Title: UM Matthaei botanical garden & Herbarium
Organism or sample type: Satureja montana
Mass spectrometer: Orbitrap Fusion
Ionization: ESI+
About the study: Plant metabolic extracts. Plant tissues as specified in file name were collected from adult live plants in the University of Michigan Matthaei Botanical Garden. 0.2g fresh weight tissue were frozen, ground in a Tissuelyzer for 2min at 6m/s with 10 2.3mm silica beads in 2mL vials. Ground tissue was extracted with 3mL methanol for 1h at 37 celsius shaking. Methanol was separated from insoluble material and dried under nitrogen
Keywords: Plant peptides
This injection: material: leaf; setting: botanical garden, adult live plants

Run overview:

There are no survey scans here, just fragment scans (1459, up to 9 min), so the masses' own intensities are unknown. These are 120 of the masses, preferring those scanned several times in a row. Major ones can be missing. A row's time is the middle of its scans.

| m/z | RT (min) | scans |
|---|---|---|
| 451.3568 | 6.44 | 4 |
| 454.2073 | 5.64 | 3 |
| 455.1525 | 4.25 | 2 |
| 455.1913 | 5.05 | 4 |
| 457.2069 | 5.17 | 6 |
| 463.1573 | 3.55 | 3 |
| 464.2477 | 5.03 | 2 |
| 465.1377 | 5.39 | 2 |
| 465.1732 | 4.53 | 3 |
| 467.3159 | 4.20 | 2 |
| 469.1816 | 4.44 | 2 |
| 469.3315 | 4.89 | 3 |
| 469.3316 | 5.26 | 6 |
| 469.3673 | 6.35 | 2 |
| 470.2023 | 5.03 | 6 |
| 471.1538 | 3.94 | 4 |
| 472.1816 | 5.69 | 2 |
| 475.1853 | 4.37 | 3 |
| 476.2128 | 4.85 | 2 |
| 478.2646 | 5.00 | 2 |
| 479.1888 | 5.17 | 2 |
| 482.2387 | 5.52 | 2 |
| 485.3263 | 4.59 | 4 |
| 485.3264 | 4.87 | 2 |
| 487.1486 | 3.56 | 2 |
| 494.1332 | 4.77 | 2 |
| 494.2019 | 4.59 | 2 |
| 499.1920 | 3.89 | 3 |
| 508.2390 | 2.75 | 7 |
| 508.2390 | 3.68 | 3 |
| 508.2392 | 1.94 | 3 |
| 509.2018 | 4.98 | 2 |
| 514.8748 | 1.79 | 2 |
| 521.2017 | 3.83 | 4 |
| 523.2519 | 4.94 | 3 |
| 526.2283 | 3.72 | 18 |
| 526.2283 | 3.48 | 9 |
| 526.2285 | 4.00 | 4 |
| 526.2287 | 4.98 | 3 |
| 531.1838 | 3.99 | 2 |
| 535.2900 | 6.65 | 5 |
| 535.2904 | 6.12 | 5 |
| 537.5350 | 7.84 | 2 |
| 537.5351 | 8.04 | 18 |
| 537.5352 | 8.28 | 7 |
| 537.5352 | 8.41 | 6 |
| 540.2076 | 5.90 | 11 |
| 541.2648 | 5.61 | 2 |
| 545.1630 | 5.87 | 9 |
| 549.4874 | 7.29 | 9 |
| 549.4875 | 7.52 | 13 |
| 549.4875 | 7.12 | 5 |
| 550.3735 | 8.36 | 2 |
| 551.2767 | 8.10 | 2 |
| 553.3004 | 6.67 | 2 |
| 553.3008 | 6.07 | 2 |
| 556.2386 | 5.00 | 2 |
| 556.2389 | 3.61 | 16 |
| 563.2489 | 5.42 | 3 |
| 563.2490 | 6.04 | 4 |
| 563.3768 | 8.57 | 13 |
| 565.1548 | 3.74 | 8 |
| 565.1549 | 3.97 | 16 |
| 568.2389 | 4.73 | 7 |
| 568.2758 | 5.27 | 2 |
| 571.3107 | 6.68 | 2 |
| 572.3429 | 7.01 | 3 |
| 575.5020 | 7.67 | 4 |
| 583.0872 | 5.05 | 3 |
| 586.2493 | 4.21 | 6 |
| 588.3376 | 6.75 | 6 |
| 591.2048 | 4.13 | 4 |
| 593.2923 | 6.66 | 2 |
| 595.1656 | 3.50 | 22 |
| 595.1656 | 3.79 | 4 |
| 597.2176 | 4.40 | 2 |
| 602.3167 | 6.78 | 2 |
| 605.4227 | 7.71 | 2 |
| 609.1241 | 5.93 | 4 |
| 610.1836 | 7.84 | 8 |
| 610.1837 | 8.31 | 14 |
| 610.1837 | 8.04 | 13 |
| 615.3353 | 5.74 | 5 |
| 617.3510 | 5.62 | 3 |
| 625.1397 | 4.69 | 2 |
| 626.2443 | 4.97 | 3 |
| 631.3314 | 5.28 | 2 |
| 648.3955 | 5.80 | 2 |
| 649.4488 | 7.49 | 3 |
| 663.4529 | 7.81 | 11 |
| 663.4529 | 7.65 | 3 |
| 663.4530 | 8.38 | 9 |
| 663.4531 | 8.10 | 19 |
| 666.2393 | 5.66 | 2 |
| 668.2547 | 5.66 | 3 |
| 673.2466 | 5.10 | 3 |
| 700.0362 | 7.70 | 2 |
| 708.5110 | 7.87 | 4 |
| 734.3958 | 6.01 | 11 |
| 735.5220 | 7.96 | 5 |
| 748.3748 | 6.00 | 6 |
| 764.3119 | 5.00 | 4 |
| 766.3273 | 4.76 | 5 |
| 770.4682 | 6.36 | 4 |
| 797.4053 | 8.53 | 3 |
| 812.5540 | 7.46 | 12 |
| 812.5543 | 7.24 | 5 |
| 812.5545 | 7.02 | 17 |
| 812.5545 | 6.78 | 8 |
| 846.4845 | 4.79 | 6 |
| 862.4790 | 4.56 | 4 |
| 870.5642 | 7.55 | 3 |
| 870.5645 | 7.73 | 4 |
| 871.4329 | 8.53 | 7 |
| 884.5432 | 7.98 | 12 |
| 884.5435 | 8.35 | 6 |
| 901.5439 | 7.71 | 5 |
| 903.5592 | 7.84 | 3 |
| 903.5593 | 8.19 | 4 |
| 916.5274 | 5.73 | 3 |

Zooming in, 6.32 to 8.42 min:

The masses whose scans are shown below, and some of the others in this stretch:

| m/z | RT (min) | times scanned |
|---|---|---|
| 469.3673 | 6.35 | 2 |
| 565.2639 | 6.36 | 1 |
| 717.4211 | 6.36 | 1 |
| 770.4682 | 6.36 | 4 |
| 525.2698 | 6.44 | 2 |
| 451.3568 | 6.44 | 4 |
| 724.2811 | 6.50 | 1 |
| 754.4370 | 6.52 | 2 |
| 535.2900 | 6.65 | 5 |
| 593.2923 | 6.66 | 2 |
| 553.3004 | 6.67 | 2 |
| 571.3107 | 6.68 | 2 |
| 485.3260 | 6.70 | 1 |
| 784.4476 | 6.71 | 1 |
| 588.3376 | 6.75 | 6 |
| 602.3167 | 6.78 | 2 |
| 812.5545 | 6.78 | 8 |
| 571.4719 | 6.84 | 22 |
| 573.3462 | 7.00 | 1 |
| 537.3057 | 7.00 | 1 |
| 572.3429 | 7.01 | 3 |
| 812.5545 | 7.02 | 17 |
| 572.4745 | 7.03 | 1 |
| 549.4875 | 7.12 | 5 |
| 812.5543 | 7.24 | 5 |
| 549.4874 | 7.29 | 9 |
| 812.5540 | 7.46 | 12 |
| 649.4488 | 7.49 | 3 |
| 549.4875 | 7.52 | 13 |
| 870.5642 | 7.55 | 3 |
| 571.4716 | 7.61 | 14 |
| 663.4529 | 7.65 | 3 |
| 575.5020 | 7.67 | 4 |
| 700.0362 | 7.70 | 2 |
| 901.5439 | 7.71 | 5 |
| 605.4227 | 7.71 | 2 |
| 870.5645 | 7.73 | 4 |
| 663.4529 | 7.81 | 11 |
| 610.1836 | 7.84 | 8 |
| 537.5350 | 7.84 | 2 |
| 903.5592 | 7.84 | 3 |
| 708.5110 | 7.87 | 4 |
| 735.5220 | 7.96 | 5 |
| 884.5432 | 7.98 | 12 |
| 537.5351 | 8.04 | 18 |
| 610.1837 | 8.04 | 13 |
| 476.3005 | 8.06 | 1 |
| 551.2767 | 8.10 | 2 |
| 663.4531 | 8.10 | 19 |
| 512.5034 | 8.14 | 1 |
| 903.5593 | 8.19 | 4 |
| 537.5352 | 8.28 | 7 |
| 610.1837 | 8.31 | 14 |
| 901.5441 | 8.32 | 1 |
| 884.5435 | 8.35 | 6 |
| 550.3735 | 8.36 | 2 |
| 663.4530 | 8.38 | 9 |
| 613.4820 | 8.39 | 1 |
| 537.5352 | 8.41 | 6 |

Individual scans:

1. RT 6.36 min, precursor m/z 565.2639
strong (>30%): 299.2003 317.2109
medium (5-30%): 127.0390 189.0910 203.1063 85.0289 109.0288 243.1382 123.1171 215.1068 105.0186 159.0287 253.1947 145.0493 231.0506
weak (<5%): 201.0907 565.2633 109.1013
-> Likely formula C29H40O11 ([M+H]+, ion C29H41O11+). (p = 0.98). Class: Prenol lipids.
Annotated peaks: 565.2633 = C29H41O11+ (precursor); 317.2109 = C20H29O3+; 299.2003 = C20H27O2+; 253.1947 = C19H25+; 243.1382 = C16H19O2+; 231.0506 = C9H11O7+; 215.1068 = C14H15O2+; 203.1063 = C13H15O2+; 201.0907 = C13H13O2+; 189.0910 = C12H13O2+; 159.0287 = C6H7O5+; 145.0493 = C6H9O4+; 127.0390 = C6H7O3+; 123.1171 = C9H15+; 109.1013 = C8H13+; 109.0288 = C6H5O2+; 105.0186 = C3H5O4+; 85.0289 = C4H5O2+

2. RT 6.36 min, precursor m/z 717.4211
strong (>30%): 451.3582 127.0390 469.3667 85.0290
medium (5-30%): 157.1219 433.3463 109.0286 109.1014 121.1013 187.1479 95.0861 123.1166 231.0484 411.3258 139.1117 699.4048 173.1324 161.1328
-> Ion formula probably C40H61O11+. (p = 0.85).
Annotated peaks: 469.3667 = C31H49O3+; 451.3582 = C31H47O2+; 433.3463 = C31H45O+; 411.3258 = C28H43O2+; 187.1479 = C14H19+; 173.1324 = C13H17+; 161.1328 = C12H17+; 157.1219 = C9H17O2+; 139.1117 = C9H15O+; 127.0390 = C6H7O3+; 123.1166 = C9H15+; 121.1013 = C9H13+; 109.1014 = C8H13+; 109.0286 = C6H5O2+; 95.0861 = C7H11+; 85.0290 = C4H5O2+

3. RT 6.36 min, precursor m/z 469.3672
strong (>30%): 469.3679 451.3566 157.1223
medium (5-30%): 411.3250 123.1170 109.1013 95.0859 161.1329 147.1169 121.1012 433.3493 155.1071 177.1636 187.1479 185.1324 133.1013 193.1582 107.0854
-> Ion formula C31H49O3+; adduct and structure open. (p = 1.00).
Annotated peaks: 469.3679 = C31H49O3+ (precursor); 451.3566 = C31H47O2+ (H2O lost); 411.3250 = C28H43O2+ (C3H6O lost); 193.1582 = C13H21O+; 187.1479 = C14H19+; 185.1324 = C14H17+; 177.1636 = C13H21+; 161.1329 = C12H17+; 157.1223 = C9H17O2+; 155.1071 = C9H15O2+; 147.1169 = C11H15+; 133.1013 = C10H13+; 123.1170 = C9H15+; 121.1012 = C9H13+; 109.1013 = C8H13+; 107.0854 = C8H11+; 95.0859 = C7H11+

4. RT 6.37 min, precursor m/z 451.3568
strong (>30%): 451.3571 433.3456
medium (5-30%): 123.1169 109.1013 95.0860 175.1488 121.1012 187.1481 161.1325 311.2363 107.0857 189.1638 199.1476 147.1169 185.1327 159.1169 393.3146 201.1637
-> Ion formula C31H47O2+; adduct and structure open. (p = 1.00).
Annotated peaks: 451.3571 = C31H47O2+ (precursor); 433.3456 = C31H45O+ (H2O lost); 393.3146 = C28H41O+ (C3H6O lost); 311.2363 = C22H31O+; 201.1637 = C15H21+; 199.1476 = C15H19+; 189.1638 = C14H21+; 187.1481 = C14H19+; 185.1327 = C14H17+; 175.1488 = C13H19+; 161.1325 = C12H17+; 159.1169 = C12H15+; 147.1169 = C11H15+; 123.1169 = C9H15+; 121.1012 = C9H13+; 109.1013 = C8H13+; 107.0857 = C8H11+; 95.0860 = C7H11+

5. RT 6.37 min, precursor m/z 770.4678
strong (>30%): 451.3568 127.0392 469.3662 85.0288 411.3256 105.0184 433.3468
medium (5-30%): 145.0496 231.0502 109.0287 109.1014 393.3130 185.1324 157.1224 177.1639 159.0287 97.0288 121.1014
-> Likely formula C40H64O13 ([M+NH4]+, ion C40H68NO13+). (p = 0.95).
Annotated peaks: 469.3662 = C31H49O3+; 451.3568 = C31H47O2+; 411.3256 = C28H43O2+; 231.0502 = C9H11O7+; 185.1324 = C14H17+; 177.1639 = C13H21+; 159.0287 = C6H7O5+; 157.1224 = C9H17O2+; 145.0496 = C6H9O4+; 127.0392 = C6H7O3+; 121.1014 = C9H13+; 109.1014 = C8H13+; 109.0287 = C6H5O2+; 105.0184 = C3H5O4+; 97.0288 = C5H5O2+; 85.0288 = C4H5O2+

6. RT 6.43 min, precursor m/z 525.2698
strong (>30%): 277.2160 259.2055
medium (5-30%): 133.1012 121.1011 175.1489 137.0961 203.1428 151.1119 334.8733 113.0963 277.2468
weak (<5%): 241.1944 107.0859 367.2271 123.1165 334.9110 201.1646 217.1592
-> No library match. Ranked ion formulas (unconfirmed): C27H41O10+ 0.76. If C27H41O10+: fragment formulas: 367.2271 C24H31O3+, 277.2160 C18H29O2+, 259.2055 C18H27O+, 241.1944 C18H25+, 203.1428 C14H19O+, 175.1489 C13H19+, 151.1119 C10H15O+, 137.0961 C9H13O+, 133.1012 C10H13+, 121.1011 C9H13+, 113.0963 C7H13O+, 107.0859 C8H11+.

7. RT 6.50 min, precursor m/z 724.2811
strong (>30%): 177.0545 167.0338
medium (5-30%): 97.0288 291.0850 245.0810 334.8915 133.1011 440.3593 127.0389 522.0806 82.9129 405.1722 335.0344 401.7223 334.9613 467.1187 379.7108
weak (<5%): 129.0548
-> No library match. Formula: undetermined. Fragments with one fitting formula: 133.1011 C10H13+, 97.0288 C5H5O2+.

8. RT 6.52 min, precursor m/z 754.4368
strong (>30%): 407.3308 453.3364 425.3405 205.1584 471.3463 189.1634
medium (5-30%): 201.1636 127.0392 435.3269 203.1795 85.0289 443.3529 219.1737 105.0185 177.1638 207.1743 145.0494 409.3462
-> Likely formula C39H60O13 ([M+NH4]+, ion C39H64NO13+). (p = 0.98). Class: Prenol lipids.
Annotated peaks: 471.3463 = C30H47O4+; 453.3364 = C30H45O3+; 443.3529 = C29H47O3+; 435.3269 = C30H43O2+; 425.3405 = C29H45O2+; 409.3462 = C29H45O+; 407.3308 = C29H43O+; 219.1737 = C15H23O+; 207.1743 = C14H23O+; 205.1584 = C14H21O+; 203.1795 = C15H23+; 201.1636 = C15H21+; 189.1634 = C14H21+; 177.1638 = C13H21+; 145.0494 = C6H9O4+; 127.0392 = C6H7O3+; 105.0185 = C3H5O4+; 85.0289 = C4H5O2+

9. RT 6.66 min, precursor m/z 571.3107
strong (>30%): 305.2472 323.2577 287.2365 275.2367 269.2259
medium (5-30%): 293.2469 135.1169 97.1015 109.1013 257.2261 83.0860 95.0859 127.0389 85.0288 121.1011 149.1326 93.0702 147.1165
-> Ion formula C29H47O11+; adduct and structure open. (p = 0.98). Class: Prenol lipids.
Annotated peaks: 323.2577 = C20H35O3+; 305.2472 = C20H33O2+; 293.2469 = C19H33O2+; 287.2365 = C20H31O+; 275.2367 = C19H31O+; 269.2259 = C20H29+; 257.2261 = C19H29+; 149.1326 = C11H17+; 147.1165 = C11H15+; 135.1169 = C10H15+; 127.0389 = C6H7O3+; 121.1011 = C9H13+; 109.1013 = C8H13+; 97.1015 = C7H13+; 95.0859 = C7H11+; 93.0702 = C7H9+; 85.0288 = C4H5O2+; 83.0860 = C6H11+

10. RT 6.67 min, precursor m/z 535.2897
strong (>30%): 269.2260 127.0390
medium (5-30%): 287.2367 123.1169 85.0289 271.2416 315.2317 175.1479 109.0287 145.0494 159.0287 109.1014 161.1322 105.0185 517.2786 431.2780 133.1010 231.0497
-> Ion formula C29H43O9+; adduct and structure open. (p = 0.99).
Annotated peaks: 517.2786 = C29H41O8+ (H2O lost); 431.2780 = C26H39O5+; 315.2317 = C21H31O2+; 287.2367 = C20H31O+; 271.2416 = C20H31+; 269.2260 = C20H29+; 231.0497 = C9H11O7+; 175.1479 = C13H19+; 161.1322 = C12H17+; 159.0287 = C6H7O5+; 145.0494 = C6H9O4+; 133.1010 = C10H13+; 127.0390 = C6H7O3+; 123.1169 = C9H15+; 109.1014 = C8H13+; 109.0287 = C6H5O2+; 105.0185 = C3H5O4+; 85.0289 = C4H5O2+

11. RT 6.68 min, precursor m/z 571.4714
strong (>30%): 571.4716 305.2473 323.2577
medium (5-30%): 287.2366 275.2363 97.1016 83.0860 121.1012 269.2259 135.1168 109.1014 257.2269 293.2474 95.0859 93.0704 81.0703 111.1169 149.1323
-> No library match. Ranked ion formulas (unconfirmed): C37H63O4+ 0.87. If C37H63O4+: fragment formulas: 323.2577 C20H35O3+, 305.2473 C20H33O2+, 293.2474 C19H33O2+, 287.2366 C20H31O+, 275.2363 C19H31O+, 269.2259 C20H29+, 257.2269 C19H29+, 149.1323 C11H17+, 135.1168 C10H15+, 121.1012 C9H13+, 111.1169 C8H15+, 109.1014 C8H13+, 97.1016 C7H13+, 95.0859 C7H11+, 93.0704 C7H9+, 83.0860 C6H11+, 81.0703 C6H9+.

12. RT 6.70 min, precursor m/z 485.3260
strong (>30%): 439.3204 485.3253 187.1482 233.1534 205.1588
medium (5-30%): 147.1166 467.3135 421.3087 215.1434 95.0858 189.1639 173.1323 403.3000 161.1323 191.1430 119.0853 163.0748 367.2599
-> Ion formula C30H45O5+; adduct and structure open. (p = 1.00). Class: Prenol lipids.
Annotated peaks: 485.3253 = C30H45O5+ (precursor); 439.3204 = C29H43O3+ (CH2O2 lost); 421.3087 = C29H41O2+ (CH2O2 + H2O lost); 403.3000 = C29H39O+; 233.1534 = C15H21O2+; 215.1434 = C15H19O+; 205.1588 = C14H21O+; 191.1430 = C13H19O+; 189.1639 = C14H21+; 187.1482 = C14H19+; 173.1323 = C13H17+; 163.0748 = C10H11O2+; 161.1323 = C12H17+; 147.1166 = C11H15+; 119.0853 = C9H11+; 95.0858 = C7H11+

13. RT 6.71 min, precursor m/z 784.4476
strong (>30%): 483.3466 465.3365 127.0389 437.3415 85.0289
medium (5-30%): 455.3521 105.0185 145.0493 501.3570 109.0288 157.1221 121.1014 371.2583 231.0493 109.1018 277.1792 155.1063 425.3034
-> Likely formula C40H62O14 ([M+NH4]+, ion C40H66NO14+). (p = 0.80).
Annotated peaks: 501.3570 = C31H49O5+; 483.3466 = C31H47O4+; 465.3365 = C31H45O3+; 455.3521 = C30H47O3+; 437.3415 = C30H45O2+; 425.3034 = C28H41O3+; 371.2583 = C24H35O3+; 277.1792 = C17H25O3+; 231.0493 = C9H11O7+; 157.1221 = C9H17O2+; 155.1063 = C9H15O2+; 145.0493 = C6H9O4+; 127.0389 = C6H7O3+; 121.1014 = C9H13+; 109.1018 = C8H13+; 109.0288 = C6H5O2+; 105.0185 = C3H5O4+; 85.0289 = C4H5O2+

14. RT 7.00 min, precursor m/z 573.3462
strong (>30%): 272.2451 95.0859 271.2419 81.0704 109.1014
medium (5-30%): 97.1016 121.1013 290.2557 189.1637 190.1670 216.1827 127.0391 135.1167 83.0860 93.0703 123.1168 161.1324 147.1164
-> Likely formula C29H46O10 ([M+NH4]+, ion C29H50NO10+). (p = 0.93) Class: Prenol lipids. What was isolated is the M+1 isotope of that ion.

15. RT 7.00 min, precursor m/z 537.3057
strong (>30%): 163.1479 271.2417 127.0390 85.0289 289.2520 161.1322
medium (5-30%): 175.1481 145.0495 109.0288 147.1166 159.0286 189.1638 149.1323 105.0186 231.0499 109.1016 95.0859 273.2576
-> Ion formula probably C29H45O9+. (p = 0.76).
Annotated peaks: 289.2520 = C20H33O+; 273.2576 = C20H33+; 271.2417 = C20H31+; 231.0499 = C9H11O7+; 189.1638 = C14H21+; 175.1481 = C13H19+; 163.1479 = C12H19+; 161.1322 = C12H17+; 159.0286 = C6H7O5+; 149.1323 = C11H17+; 147.1166 = C11H15+; 145.0495 = C6H9O4+; 127.0390 = C6H7O3+; 109.1016 = C8H13+; 109.0288 = C6H5O2+; 105.0186 = C3H5O4+; 95.0859 = C7H11+; 85.0289 = C4H5O2+

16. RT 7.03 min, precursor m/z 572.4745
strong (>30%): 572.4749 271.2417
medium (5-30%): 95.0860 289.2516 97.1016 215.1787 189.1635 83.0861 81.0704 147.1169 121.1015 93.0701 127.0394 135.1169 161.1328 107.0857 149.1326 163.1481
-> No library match. Formula: undetermined. Fragments with one fitting formula: 163.1481 C12H19+, 161.1328 C12H17+, 149.1326 C11H17+, 147.1169 C11H15+, 135.1169 C10H15+, 127.0394 C6H7O3+, 121.1015 C9H13+, 107.0857 C8H11+, 97.1016 C7H13+, 95.0860 C7H11+, 93.0701 C7H9+, 83.0861 C6H11+, 81.0704 C6H9+.

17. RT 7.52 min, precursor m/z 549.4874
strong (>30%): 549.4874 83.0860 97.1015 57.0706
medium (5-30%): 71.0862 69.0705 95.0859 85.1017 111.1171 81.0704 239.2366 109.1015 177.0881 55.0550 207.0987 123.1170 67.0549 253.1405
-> Ion formula C35H65O4+; adduct and structure open. (p = 0.97).
Annotated peaks: 549.4874 = C35H65O4+ (precursor); 239.2366 = C16H31O+; 123.1170 = C9H15+; 111.1171 = C8H15+; 109.1015 = C8H13+; 97.1015 = C7H13+; 95.0859 = C7H11+; 85.1017 = C6H13+; 83.0860 = C6H11+; 81.0704 = C6H9+; 71.0862 = C5H11+; 69.0705 = C5H9+; 67.0549 = C5H7+; 57.0706 = C4H9+; 55.0550 = C4H7+

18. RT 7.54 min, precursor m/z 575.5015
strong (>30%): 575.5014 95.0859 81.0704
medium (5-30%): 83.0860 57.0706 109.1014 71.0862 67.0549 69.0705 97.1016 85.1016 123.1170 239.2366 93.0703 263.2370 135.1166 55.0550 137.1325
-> Likely formula C37H68O5 ([M+H-H2O]+, ion C37H67O4+). (p = 0.95).
Annotated peaks: 575.5014 = C37H67O4+ (precursor); 263.2370 = C18H31O+; 239.2366 = C16H31O+; 137.1325 = C10H17+; 135.1166 = C10H15+; 123.1170 = C9H15+; 109.1014 = C8H13+; 97.1016 = C7H13+; 95.0859 = C7H11+; 93.0703 = C7H9+; 85.1016 = C6H13+; 83.0860 = C6H11+; 81.0704 = C6H9+; 71.0862 = C5H11+; 69.0705 = C5H9+; 67.0549 = C5H7+; 57.0706 = C4H9+; 55.0550 = C4H7+

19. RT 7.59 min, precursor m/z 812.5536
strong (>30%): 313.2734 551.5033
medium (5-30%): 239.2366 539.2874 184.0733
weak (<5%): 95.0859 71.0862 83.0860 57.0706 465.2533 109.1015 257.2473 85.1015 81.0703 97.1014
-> Fragments are those of a sulfoquinovosyldiacylglycerol. Mass fits SQDG 16:0_16:0, C41H78O12S, as [M+NH4]+. The spectrum gives chain length, not branching or attachment site.
Annotated peaks: 551.5033 = C35H67O4+; 539.2874 = C25H47O10S+; 313.2734 = C19H37O3+; 239.2366 = C16H31O+; 95.0859 = C7H11+; 71.0862 = C5H11+

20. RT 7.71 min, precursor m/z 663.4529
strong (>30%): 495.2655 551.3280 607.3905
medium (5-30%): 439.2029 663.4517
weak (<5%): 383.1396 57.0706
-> [M+H]+, C42H63O4P, CC(C)(C)c1ccc(OP(=O)(Oc2ccc(C(C)(C)C)cc2C(C)(C)C)Oc2ccc(C(C)(C)C)cc2C(C)(C)C)c(C(C)(C)C)c1, Tris(2,4-di-tert-butylphenyl)phosphate [level 2]. (Organic acids and derivatives / Organic phosphoric acids and derivatives).
Annotated peaks: 663.4517 = C42H64O4P+ (precursor); 607.3905 = C38H56O4P+ (C4H8 lost); 551.3280 = C34H48O4P+; 495.2655 = C30H40O4P+; 439.2029 = C26H32O4P+; 383.1396 = C22H24O4P+

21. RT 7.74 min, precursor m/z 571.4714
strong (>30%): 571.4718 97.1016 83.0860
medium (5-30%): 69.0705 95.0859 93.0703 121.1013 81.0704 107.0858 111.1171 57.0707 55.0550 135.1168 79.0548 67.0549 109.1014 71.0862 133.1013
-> Ion formula C37H63O4+; adduct and structure open. (p = 0.99).
Annotated peaks: 571.4718 = C37H63O4+ (precursor); 135.1168 = C10H15+; 133.1013 = C10H13+; 121.1013 = C9H13+; 111.1171 = C8H15+; 109.1014 = C8H13+; 107.0858 = C8H11+; 97.1016 = C7H13+; 95.0859 = C7H11+; 93.0703 = C7H9+; 83.0860 = C6H11+; 81.0704 = C6H9+; 79.0548 = C6H7+; 71.0862 = C5H11+; 69.0705 = C5H9+; 67.0549 = C5H7+; 57.0707 = C4H9+; 55.0550 = C4H7+

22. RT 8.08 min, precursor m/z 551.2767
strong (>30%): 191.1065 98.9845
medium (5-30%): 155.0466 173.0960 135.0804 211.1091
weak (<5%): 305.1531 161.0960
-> Likely formula C29H43O8P ([M+H]+, ion C29H44O8P+). (p = 0.91).
Annotated peaks: 211.1091 = C8H20O4P+; 191.1065 = C12H15O2+; 173.0960 = C12H13O+; 155.0466 = C4H12O4P+; 135.0804 = C9H11O+; 98.9845 = H4O4P+
Structure candidates for C29H43O8P [M+H]+, most likely first: CCCCOP(=O)(OCCCC)OCC(O)COc1ccc(C(C)(C)c2ccc(OCC3CO3)cc2)cc1 (in silico) (0.20); other (0.80)

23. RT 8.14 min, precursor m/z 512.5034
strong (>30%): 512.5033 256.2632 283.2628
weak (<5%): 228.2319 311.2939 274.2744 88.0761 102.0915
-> Ion formula C32H66NO3+; adduct and structure open. (p = 0.99).
Annotated peaks: 512.5033 = C32H66NO3+ (precursor); 311.2939 = C20H39O2+; 283.2628 = C18H35O2+; 274.2744 = C16H36NO2+; 256.2632 = C16H34NO+; 228.2319 = C14H30NO+; 88.0761 = C4H10NO+

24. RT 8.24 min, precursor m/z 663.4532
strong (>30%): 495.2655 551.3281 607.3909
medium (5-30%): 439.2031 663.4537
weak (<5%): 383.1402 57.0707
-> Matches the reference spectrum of Tris(2,4-di-tert-butylphenyl)phosphate. Formula C42H63O4P, ion [M+H]+, structure CC(C)(C)c1ccc(OP(=O)(Oc2ccc(C(C)(C)C)cc2C(C)(C)C)Oc2ccc(C(C)(C)C)cc2C(C)(C)C)c(C(C)(C)C)c1. Class: Organic phosphoric acids and derivatives.
Annotated peaks: 663.4537 = C42H64O4P+ (precursor); 607.3909 = C38H56O4P+ (C4H8 lost); 551.3281 = C34H48O4P+; 495.2655 = C30H40O4P+; 439.2031 = C26H32O4P+; 383.1402 = C22H24O4P+

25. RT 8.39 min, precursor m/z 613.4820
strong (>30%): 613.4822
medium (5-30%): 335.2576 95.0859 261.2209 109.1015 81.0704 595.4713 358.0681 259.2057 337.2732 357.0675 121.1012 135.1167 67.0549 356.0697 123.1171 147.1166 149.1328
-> Ion formula C39H65O5+; adduct and structure open. (p = 1.00). Class: Glycerolipids.
Annotated peaks: 613.4822 = C39H65O5+ (precursor); 595.4713 = C39H63O4+ (H2O lost); 337.2732 = C21H37O3+; 335.2576 = C21H35O3+; 261.2209 = C18H29O+; 259.2057 = C18H27O+; 149.1328 = C11H17+; 147.1166 = C11H15+; 135.1167 = C10H15+; 123.1171 = C9H15+; 121.1012 = C9H13+; 109.1015 = C8H13+; 95.0859 = C7H11+; 81.0704 = C6H9+; 67.0549 = C5H7+

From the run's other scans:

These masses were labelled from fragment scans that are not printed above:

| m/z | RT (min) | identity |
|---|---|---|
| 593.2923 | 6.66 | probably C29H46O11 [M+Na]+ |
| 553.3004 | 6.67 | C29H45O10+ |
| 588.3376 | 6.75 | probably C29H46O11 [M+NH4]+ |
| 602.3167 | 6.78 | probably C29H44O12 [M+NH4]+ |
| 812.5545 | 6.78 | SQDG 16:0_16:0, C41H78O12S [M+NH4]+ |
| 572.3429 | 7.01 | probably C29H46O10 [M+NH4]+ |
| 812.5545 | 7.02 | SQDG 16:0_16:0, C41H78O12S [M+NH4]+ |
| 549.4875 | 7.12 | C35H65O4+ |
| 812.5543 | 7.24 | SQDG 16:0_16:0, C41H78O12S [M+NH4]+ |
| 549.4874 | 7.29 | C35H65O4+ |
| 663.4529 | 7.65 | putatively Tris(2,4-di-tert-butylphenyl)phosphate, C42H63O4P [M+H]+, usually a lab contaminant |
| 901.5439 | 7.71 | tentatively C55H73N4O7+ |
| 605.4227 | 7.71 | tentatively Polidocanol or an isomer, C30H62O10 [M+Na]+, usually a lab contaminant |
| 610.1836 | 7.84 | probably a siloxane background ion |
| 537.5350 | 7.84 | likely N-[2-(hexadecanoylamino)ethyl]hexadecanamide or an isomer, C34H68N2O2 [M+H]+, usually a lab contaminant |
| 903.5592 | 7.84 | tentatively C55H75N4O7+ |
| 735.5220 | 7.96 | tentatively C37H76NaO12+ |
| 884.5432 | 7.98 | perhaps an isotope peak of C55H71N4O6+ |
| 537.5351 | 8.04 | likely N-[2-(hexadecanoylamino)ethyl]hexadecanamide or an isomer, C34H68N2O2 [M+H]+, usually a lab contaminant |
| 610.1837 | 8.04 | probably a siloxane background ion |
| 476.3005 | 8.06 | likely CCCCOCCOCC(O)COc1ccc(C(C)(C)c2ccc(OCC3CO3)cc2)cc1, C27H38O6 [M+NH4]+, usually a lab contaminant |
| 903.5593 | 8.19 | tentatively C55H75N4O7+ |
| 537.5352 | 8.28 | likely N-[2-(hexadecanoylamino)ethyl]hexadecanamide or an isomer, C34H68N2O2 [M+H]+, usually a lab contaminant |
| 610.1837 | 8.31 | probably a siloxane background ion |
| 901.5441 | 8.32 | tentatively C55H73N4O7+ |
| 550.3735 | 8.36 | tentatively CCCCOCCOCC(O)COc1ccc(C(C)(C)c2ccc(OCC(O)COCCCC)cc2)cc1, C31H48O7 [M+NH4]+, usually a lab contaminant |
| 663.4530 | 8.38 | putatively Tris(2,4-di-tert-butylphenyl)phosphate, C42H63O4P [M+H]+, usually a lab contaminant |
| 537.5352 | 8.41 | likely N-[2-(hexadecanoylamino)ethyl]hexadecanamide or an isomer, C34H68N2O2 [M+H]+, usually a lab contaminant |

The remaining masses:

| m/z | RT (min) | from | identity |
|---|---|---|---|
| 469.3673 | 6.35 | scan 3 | C31H49O3+ |
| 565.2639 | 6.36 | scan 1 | probably C29H40O11 [M+H]+ |
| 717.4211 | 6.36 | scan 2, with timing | probably [M+H-2H2O]+ of the molecule that gives 770.4682 (C40H64O13) |
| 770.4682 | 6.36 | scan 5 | probably C40H64O13 [M+NH4]+ |
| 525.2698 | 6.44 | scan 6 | unknown |
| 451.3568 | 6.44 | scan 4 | C31H47O2+ |
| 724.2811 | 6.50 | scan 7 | unknown |
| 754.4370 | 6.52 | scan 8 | probably C39H60O13 [M+NH4]+ |
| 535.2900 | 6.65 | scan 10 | C29H43O9+ |
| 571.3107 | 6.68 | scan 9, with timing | probably [M+H]+ of the molecule that gives 588.3376 (C29H46O11) |
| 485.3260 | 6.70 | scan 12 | C30H45O5+ |
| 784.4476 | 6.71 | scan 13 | probably C40H62O14 [M+NH4]+ |
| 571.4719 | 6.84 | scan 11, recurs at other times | unknown (perhaps background, or a peak's tail) |
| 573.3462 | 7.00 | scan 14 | perhaps an isotope peak of C29H50NO10+ |
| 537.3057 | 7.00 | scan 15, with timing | probably [M+H-H2O]+ of the molecule that gives 572.3429 (C29H46O10) |
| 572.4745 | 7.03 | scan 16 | unknown |
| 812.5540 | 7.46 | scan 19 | SQDG 16:0_16:0, C41H78O12S [M+NH4]+ |
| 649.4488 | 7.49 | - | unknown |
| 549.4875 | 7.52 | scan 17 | C35H65O4+ |
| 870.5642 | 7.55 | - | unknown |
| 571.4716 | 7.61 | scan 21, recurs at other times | C37H63O4+ (perhaps background, or a peak's tail) |
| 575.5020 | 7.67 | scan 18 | probably C37H68O5 [M+H-H2O]+ |
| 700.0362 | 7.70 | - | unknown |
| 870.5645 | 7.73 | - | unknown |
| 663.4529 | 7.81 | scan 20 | putatively Tris(2,4-di-tert-butylphenyl)phosphate, C42H63O4P [M+H]+, usually a lab contaminant |
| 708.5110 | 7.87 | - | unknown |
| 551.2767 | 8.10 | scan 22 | probably C29H43O8P [M+H]+ |
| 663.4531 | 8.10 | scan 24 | putatively Tris(2,4-di-tert-butylphenyl)phosphate, C42H63O4P [M+H]+, usually a lab contaminant |
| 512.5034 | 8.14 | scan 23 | C32H66NO3+ |
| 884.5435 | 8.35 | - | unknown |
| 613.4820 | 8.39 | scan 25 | C39H65O5+ |

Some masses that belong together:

- At 6.36 min, 2 masses probably come from one molecule, C40H64O13: 770.4682 [M+NH4]+ and 717.4211 [M+H-2H2O]+.
- At 6.75 min, 2 masses probably come from one molecule, C29H46O11: 588.3376 [M+NH4]+ and 571.3107 [M+H]+.
- At 7.01 min, 2 masses probably come from one molecule, C29H46O10: 572.3429 [M+NH4]+ and 537.3057 [M+H-H2O]+.